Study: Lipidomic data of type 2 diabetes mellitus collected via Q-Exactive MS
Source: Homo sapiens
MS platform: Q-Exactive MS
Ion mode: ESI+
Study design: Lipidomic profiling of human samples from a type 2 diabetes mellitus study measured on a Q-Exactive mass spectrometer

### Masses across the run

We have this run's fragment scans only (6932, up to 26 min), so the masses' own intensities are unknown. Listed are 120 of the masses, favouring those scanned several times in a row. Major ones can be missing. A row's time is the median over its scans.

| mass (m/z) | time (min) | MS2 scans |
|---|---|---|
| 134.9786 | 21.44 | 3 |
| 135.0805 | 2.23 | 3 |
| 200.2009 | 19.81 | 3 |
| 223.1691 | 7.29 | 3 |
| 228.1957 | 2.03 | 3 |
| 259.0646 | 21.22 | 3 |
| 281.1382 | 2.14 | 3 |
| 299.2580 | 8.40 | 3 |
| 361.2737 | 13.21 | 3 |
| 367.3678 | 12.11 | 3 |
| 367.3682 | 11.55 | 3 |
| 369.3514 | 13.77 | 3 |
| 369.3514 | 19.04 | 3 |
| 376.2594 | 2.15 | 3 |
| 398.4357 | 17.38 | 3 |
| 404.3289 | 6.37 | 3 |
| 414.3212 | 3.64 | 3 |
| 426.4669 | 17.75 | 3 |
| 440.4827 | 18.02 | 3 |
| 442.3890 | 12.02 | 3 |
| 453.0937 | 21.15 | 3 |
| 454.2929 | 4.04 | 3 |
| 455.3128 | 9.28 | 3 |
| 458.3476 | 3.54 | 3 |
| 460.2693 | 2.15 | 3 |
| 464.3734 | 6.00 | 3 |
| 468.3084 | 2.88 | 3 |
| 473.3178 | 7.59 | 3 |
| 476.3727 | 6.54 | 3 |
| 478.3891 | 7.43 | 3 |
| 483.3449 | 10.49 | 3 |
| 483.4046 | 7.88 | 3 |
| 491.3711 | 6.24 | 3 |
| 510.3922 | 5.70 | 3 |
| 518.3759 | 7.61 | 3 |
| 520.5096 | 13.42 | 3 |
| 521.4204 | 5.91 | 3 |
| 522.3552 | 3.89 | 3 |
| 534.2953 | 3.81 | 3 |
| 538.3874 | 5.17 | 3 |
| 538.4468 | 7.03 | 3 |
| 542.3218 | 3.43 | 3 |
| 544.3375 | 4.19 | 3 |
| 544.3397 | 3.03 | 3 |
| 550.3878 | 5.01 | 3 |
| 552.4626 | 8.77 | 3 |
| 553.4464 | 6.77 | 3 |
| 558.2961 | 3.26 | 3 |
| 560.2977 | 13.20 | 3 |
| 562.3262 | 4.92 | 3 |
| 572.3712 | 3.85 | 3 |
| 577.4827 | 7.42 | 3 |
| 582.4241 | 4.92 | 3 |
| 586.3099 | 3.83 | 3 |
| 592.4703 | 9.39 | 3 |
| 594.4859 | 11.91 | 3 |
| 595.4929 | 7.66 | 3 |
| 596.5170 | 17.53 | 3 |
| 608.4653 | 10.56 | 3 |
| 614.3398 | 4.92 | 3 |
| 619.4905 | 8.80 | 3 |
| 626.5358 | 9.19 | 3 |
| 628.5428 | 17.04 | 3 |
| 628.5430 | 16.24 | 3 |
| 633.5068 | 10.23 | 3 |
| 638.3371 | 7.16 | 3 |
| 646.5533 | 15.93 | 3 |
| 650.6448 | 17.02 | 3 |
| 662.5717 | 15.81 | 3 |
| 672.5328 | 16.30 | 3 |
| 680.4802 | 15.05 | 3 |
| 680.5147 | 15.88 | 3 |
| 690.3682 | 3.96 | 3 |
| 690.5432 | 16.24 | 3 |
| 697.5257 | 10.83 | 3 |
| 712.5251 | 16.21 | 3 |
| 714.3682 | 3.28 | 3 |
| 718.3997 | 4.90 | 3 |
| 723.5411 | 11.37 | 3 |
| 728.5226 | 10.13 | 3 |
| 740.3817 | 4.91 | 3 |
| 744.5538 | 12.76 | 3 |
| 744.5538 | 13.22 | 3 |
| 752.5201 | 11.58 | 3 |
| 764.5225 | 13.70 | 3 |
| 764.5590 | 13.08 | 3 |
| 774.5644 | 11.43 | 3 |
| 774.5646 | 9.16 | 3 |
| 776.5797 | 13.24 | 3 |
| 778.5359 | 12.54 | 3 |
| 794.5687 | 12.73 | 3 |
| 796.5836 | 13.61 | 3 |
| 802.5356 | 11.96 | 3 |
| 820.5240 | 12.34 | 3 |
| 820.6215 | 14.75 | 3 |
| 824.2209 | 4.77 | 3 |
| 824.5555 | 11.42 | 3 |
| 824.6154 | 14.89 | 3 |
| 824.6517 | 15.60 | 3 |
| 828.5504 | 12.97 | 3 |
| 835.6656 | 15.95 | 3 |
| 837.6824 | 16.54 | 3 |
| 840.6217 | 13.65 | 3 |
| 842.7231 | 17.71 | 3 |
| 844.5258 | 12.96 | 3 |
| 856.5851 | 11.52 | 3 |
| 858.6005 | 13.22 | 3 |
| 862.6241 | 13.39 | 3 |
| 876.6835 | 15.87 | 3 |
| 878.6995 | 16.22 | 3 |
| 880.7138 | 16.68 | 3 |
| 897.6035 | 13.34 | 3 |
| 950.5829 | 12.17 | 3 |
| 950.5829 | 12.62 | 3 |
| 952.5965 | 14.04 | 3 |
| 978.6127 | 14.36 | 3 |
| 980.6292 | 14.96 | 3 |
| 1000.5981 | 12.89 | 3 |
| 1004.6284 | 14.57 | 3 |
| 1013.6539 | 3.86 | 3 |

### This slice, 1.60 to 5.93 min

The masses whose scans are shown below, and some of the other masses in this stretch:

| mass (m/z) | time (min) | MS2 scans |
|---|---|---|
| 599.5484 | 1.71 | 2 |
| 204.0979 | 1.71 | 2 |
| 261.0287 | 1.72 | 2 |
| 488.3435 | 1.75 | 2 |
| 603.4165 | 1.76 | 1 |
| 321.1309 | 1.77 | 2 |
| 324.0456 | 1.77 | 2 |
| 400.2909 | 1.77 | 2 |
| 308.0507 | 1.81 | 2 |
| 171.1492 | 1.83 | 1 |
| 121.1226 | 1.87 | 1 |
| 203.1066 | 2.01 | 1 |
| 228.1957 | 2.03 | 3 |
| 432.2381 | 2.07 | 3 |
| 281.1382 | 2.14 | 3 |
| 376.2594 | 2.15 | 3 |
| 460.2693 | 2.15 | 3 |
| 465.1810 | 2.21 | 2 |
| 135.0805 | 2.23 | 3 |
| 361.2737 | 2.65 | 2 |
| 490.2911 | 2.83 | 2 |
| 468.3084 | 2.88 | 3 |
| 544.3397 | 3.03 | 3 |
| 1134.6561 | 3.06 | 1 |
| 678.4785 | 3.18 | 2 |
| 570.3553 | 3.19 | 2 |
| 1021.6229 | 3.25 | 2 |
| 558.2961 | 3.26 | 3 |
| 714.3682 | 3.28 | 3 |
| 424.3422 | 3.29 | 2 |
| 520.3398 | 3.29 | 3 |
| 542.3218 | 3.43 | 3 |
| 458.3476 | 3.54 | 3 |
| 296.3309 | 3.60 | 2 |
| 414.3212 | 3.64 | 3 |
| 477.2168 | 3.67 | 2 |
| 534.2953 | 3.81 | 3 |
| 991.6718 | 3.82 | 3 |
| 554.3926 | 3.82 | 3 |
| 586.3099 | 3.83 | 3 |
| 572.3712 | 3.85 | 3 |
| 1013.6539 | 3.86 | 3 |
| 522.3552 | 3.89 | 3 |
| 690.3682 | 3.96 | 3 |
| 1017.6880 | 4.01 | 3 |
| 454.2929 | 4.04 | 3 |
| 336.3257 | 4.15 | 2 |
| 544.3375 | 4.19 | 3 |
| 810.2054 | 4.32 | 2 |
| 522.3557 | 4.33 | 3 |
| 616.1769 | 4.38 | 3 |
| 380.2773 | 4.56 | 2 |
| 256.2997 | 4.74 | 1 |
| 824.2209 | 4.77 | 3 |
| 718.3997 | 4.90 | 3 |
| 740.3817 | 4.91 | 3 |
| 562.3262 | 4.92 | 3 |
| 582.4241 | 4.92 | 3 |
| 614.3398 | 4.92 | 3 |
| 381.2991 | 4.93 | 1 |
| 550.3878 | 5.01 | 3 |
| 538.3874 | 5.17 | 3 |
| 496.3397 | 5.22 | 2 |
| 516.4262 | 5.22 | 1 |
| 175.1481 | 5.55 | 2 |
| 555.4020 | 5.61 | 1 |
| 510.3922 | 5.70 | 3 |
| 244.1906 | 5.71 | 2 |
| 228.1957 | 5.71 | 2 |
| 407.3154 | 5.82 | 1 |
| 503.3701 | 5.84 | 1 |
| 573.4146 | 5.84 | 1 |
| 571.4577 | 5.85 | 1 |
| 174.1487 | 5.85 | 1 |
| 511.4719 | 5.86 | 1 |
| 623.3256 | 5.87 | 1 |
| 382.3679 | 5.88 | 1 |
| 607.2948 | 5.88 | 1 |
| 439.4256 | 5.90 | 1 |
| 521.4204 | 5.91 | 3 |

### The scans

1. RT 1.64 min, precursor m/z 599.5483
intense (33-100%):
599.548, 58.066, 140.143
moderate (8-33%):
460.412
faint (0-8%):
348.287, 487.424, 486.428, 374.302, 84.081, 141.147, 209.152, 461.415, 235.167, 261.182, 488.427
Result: Best ion formula, uncertain: C35H67N8+. Confidence 0.70.
Structure candidates for C35H66N8 [M+H]+, most likely first: CC(C)(C)CC(C)(C)Nc1nc2nc(n1)N(C1CC(C)(C)NC(C)(C)C1)CCCCCCN2C1CC(C)(C)NC(C)(C)C1 0.16 | Cc1nc(NC2CCCCC2)nc(N(CCCCCCN(C)C2CC(C)(C)NC(C)(C)C2)C2CC(C)(C)NC(C)(C)C2)n1 0.10 | not listed 0.74

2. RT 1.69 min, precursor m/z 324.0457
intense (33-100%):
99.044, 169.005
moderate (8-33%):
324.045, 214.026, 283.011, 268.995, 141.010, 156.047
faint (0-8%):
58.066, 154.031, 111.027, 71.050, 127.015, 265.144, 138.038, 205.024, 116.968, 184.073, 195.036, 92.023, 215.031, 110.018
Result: By mass alone: 99.044 C5H7O2+, 71.050 C4H7O+, 58.066 C3H8N+. No formula scored well. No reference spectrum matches.

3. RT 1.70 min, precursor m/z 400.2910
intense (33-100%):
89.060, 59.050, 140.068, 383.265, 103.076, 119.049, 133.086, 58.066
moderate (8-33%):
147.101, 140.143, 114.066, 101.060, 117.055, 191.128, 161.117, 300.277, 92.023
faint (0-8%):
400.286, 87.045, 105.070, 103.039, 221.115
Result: Losses from the precursor: NH3 to 383.265. Best ion formula, uncertain: C18H42NO8+. Confidence 0.81.

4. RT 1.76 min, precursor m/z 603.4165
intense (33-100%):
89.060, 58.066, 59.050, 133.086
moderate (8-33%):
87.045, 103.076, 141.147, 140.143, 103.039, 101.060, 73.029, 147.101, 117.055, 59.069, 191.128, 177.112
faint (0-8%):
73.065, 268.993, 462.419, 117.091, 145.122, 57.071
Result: By mass alone: 133.086 C6H13O3+, 103.076 C5H11O2+, 103.039 C4H7O3+, 89.060 C4H9O2+, 87.045 C4H7O2+. No formula scored well. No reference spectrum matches.

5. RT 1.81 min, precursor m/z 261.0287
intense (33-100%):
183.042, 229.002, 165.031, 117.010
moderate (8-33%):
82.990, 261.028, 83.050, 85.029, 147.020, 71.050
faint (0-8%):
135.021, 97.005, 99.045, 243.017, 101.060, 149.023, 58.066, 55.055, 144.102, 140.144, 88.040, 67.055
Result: Probably not a sample metabolite as such: calcium adduct ion, CaC8H13O7+. Confidence 0.67.

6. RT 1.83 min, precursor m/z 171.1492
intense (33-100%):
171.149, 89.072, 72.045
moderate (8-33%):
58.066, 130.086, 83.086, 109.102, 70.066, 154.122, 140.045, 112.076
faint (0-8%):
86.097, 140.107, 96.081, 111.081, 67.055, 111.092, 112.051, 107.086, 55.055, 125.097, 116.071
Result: Losses from the precursor: NH3 to 154.122, CH5N to 140.107, C3H9N to 112.076. Likely formula C9H18N2O ([M+H]+, ion C9H19N2O+). Confidence 0.71.

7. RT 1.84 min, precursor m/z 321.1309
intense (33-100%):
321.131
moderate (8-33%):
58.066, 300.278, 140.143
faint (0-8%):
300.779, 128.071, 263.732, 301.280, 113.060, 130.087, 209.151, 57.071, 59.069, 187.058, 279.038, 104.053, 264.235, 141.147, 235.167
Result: Best ion formula, uncertain: C12H26KO7+. Another ion of the same compound would help confirm this.

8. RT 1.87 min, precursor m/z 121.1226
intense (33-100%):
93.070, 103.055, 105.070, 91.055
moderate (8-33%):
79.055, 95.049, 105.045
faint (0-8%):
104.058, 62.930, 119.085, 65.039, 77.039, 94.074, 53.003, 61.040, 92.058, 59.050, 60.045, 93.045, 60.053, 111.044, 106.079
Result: No formula scored well. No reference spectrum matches.

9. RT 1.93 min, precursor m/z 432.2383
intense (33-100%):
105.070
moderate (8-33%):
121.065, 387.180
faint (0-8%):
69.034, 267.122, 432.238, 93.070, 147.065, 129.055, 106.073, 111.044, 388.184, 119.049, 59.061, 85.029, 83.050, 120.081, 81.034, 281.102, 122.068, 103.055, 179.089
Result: Best ion formula, uncertain: C24H34NO6+. Confidence 0.85.

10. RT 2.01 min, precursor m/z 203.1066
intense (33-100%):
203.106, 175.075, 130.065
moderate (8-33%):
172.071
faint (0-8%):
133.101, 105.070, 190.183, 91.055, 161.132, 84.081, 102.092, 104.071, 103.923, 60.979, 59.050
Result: Losses from the precursor: C2H4 to 175.075. Best ion formula, uncertain: C13H15O2+. Confidence 0.61.
Structure candidates for C13H14O2 [M+H]+, most likely first: ethyl 4-but-3-ynylbenzoate, C#CCCc1ccc(C(=O)OCC)cc1 0.13 | 3,4-dimethoxytricyclo[6.2.1.02,7]undeca-2(7),3,5,9-tetraene, COc1ccc2c(c1OC)C1C=CC2C1 0.12 | 6-(1-ethoxyethenyl)-2,3-dihydroinden-1-one, C=C(OCC)c1ccc2c(c1)C(=O)CC2 0.03 | not listed 0.72

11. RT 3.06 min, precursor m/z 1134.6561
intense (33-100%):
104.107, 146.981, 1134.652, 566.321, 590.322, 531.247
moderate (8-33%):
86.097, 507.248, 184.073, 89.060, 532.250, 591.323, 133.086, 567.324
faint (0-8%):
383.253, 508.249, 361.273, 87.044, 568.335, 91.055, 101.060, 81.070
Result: By mass alone: 133.086 C6H13O3+, 104.107 C5H14NO+, 89.060 C4H9O2+, 87.044 C4H7O2+, 86.097 C5H12N+. No formula scored well. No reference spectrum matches.

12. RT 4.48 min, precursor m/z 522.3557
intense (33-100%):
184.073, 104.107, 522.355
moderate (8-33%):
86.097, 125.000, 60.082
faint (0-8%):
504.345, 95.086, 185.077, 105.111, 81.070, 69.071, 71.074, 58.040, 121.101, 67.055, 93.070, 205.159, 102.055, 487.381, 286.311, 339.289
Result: LPC 18:1, C26H52NO7P, [M+H]+; lysophosphatidylcholine by its class-specific fragments.

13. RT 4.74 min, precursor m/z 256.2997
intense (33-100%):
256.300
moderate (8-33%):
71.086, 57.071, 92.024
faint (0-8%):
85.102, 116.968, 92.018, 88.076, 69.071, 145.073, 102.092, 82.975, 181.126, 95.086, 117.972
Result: The ion is C17H38N+. This scan alone may not settle the call. Confidence 0.98.

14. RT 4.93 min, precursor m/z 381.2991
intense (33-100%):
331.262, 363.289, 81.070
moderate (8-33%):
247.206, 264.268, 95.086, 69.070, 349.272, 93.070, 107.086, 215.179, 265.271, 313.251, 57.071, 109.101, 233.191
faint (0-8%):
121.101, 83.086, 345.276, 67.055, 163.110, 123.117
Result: Losses from the precursor: H2O to 363.289. Best ion formula, uncertain: C23H41O4+.

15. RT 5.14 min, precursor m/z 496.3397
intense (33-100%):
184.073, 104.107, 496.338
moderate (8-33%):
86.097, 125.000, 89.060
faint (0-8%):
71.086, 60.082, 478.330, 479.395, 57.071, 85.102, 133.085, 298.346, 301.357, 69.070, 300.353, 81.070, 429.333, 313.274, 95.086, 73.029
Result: Lipid: LPC 16:0 (C24H50NO7P, [M+H]+).

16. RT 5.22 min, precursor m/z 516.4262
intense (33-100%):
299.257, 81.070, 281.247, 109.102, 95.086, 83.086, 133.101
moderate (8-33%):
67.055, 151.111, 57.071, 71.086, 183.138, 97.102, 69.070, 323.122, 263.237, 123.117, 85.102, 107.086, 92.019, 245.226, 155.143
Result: Likely formula C29H54O6 ([M+NH4]+, ion C29H58NO6+). Confidence 0.96.

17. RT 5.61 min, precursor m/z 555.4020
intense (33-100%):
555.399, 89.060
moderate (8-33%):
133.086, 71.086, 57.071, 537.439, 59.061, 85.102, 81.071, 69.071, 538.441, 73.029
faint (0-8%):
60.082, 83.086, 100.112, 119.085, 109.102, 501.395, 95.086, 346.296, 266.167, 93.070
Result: By mass alone: 133.086 C6H13O3+, 89.060 C4H9O2+, 71.086 C5H11+, 59.061 C2H7N2+, 57.071 C4H9+. No formula scored well. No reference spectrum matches.

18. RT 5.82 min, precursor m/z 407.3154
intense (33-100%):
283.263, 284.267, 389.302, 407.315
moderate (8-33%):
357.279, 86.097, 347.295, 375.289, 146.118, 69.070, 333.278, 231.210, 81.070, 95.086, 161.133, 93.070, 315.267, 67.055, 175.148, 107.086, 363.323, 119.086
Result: Losses from the precursor: C2H4O2 to 347.295. By mass alone: 146.118 C7H16NO2+, 95.086 C7H11+, 86.097 C5H12N+, 81.070 C6H9+, 69.070 C5H9+. No formula scored well. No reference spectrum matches.

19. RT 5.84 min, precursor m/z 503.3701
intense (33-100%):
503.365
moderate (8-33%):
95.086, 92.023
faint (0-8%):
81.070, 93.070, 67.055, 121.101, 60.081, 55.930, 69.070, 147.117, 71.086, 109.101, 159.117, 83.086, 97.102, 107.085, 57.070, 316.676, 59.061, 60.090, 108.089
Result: By mass alone: 121.101 C9H13+, 95.086 C7H11+, 93.070 C7H9+, 81.070 C6H9+, 67.055 C5H7+. No formula scored well. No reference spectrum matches.

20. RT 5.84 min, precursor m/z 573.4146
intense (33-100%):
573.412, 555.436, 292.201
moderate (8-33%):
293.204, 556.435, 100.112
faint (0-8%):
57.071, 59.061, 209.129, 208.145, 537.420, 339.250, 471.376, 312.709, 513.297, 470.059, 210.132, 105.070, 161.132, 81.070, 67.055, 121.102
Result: By mass alone: 105.070 C8H9+, 100.112 C6H14N+, 81.070 C6H9+, 59.061 C2H7N2+, 57.071 C4H9+. No formula scored well. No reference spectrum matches.

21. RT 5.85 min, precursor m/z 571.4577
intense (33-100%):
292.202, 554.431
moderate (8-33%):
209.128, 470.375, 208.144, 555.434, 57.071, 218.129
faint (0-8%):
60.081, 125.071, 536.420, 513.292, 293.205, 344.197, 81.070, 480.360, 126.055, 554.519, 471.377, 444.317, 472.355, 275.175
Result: Best ion formula, uncertain: C34H59N4O3+.

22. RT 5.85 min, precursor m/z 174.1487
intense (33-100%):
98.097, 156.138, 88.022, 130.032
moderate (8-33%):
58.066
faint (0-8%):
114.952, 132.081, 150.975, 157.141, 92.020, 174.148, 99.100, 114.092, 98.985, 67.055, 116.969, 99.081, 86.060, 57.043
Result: Losses from the precursor: H2O to 156.138. The ion is C9H20NO2+. Confidence 1.00.

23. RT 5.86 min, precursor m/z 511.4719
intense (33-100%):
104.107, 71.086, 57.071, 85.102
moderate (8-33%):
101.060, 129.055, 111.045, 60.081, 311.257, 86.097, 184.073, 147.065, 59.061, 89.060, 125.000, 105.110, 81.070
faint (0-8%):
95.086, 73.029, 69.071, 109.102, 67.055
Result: By mass alone: 129.055 C6H9O3+, 104.107 C5H14NO+, 101.060 C5H9O2+, 85.102 C6H13+, 71.086 C5H11+. No formula scored well. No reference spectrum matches.

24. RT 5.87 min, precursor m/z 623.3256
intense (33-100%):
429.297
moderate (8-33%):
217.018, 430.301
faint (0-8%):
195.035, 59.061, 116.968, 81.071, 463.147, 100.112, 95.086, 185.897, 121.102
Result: By mass alone: 59.061 C2H7N2+. Formula candidates: C32H41F2N8O3+ 0.84. Top candidate: [M+H]+ of C32H40F2N8O3. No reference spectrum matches.

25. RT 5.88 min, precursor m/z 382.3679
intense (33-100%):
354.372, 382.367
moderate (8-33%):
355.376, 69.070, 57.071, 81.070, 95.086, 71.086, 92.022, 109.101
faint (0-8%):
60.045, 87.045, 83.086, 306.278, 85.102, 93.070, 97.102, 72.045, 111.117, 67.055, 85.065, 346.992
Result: By mass alone: 95.086 C7H11+, 81.070 C6H9+, 71.086 C5H11+, 69.070 C5H9+, 57.071 C4H9+. No formula scored well. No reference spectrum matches.

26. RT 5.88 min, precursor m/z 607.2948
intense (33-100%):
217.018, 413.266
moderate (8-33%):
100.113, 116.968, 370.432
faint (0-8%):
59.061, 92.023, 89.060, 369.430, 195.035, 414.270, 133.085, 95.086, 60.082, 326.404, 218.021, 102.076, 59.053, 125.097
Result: By mass alone: 100.113 C6H14N+, 89.060 C4H9O2+. No formula scored well. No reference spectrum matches.

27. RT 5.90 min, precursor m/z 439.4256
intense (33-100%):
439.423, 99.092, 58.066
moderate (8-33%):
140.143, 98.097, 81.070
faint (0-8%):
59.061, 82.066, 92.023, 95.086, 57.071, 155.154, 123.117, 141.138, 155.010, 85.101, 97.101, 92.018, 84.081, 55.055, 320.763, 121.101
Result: By mass alone: 140.143 C9H18N+, 99.092 C5H11N2+, 98.097 C6H12N+, 81.070 C6H9+, 59.061 C2H7N2+. No formula scored well. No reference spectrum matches.

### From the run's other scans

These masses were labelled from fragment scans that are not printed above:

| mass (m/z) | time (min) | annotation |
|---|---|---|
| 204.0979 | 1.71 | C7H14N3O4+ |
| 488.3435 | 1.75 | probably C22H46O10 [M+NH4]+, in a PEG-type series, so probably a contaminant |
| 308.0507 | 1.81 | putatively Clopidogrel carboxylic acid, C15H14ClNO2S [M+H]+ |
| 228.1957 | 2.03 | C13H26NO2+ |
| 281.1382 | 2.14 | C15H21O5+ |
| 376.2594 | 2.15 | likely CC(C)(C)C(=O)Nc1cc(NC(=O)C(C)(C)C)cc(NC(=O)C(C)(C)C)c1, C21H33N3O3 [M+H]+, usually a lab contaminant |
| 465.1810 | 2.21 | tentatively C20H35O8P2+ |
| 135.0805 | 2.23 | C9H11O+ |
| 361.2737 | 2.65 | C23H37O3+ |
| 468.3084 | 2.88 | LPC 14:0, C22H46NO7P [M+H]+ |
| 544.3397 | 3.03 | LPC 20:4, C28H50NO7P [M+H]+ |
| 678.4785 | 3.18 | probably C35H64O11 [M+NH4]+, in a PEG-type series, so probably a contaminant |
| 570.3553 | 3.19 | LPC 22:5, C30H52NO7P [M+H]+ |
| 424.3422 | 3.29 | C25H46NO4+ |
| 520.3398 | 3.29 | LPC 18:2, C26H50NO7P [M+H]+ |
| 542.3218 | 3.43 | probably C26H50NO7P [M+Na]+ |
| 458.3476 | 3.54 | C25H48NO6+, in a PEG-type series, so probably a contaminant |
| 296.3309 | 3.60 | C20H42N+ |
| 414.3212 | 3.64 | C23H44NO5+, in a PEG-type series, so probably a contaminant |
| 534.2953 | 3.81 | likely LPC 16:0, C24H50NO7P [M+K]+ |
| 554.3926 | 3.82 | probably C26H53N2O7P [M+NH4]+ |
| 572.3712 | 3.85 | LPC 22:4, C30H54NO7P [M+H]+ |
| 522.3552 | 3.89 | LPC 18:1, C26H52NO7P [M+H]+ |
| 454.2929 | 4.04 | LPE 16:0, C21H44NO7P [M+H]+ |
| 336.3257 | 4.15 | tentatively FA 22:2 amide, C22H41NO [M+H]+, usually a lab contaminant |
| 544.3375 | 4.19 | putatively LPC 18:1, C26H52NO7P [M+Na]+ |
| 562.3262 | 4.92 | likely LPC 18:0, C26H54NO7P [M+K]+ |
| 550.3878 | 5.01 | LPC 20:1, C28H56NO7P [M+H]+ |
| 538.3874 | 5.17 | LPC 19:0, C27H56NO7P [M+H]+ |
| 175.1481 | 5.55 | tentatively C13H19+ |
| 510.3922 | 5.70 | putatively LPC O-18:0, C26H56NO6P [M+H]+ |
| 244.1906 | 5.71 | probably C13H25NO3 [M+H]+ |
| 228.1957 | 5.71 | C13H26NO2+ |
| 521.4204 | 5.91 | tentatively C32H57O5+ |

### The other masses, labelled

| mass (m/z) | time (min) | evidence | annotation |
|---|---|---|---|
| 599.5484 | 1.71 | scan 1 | tentatively C35H67N8+ |
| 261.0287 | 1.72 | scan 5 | probably a calcium adduct ion |
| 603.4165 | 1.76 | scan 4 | no label |
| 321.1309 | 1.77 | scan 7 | tentatively C12H26KO7+ |
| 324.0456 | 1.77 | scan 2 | no label |
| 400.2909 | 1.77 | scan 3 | tentatively C18H42NO8+, in a PEG-type series, so probably a contaminant |
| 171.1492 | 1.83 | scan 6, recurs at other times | probably C9H18N2O [M+H]+ (perhaps background, or a peak's tail) |
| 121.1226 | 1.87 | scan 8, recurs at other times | no label (perhaps background, or a peak's tail) |
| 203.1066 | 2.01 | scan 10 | tentatively C13H15O2+ |
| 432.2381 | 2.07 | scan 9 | tentatively C24H34NO6+ |
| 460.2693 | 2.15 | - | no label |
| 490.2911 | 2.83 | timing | probably [M+Na]+ of the molecule that gives 468.3084 (LPC 14:0) |
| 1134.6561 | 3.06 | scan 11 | no label |
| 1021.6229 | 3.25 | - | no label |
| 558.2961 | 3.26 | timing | probably [M+K]+ of the molecule that gives 520.3398 (LPC 18:2) |
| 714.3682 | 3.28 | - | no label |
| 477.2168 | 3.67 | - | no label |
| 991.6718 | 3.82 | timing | probably [2M+H]+ of the molecule that gives 534.2953 (likely LPC 16:0) |
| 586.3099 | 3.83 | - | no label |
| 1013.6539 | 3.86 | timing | probably [2M+Na]+ of the molecule that gives 534.2953 (likely LPC 16:0) |
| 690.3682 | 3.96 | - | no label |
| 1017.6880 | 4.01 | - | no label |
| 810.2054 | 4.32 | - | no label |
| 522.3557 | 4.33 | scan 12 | LPC 18:1, C26H52NO7P [M+H]+ |
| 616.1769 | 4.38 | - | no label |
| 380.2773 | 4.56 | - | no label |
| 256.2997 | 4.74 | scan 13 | probably C17H38N+ |
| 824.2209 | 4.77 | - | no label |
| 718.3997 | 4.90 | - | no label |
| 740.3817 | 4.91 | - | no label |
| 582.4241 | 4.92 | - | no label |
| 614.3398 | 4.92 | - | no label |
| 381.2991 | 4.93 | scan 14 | tentatively C23H41O4+ |
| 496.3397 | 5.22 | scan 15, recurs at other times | LPC 16:0, C24H50NO7P [M+H]+ (perhaps background, or a peak's tail) |
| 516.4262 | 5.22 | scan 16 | probably C29H54O6 [M+NH4]+ |
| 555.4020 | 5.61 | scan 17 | no label |
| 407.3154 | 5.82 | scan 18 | no label |
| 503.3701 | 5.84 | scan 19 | no label |
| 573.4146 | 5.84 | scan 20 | no label |
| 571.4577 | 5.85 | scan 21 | tentatively C34H59N4O3+ |
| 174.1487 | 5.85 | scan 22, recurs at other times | C9H20NO2+ (perhaps background, or a peak's tail) |
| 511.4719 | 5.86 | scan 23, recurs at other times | no label (perhaps background, or a peak's tail) |
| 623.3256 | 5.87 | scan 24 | no label |
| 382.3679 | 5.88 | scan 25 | no label |
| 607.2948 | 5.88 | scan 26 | no label |
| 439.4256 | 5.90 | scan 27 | no label |

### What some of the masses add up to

- At 2.88 min, 2 masses probably come from one molecule, LPC 14:0 (C22H46NO7P): 468.3084 [M+H]+ and 490.2911 [M+Na]+.
- At 3.29 min, 2 masses probably come from one molecule, LPC 18:2 (C26H50NO7P): 520.3398 [M+H]+ and 558.2961 [M+K]+.
- At 3.81 min, 3 masses probably come from one molecule, likely LPC 16:0 (C24H50NO7P): 534.2953 [M+K]+, 991.6718 [2M+H]+ and 1013.6539 [2M+Na]+.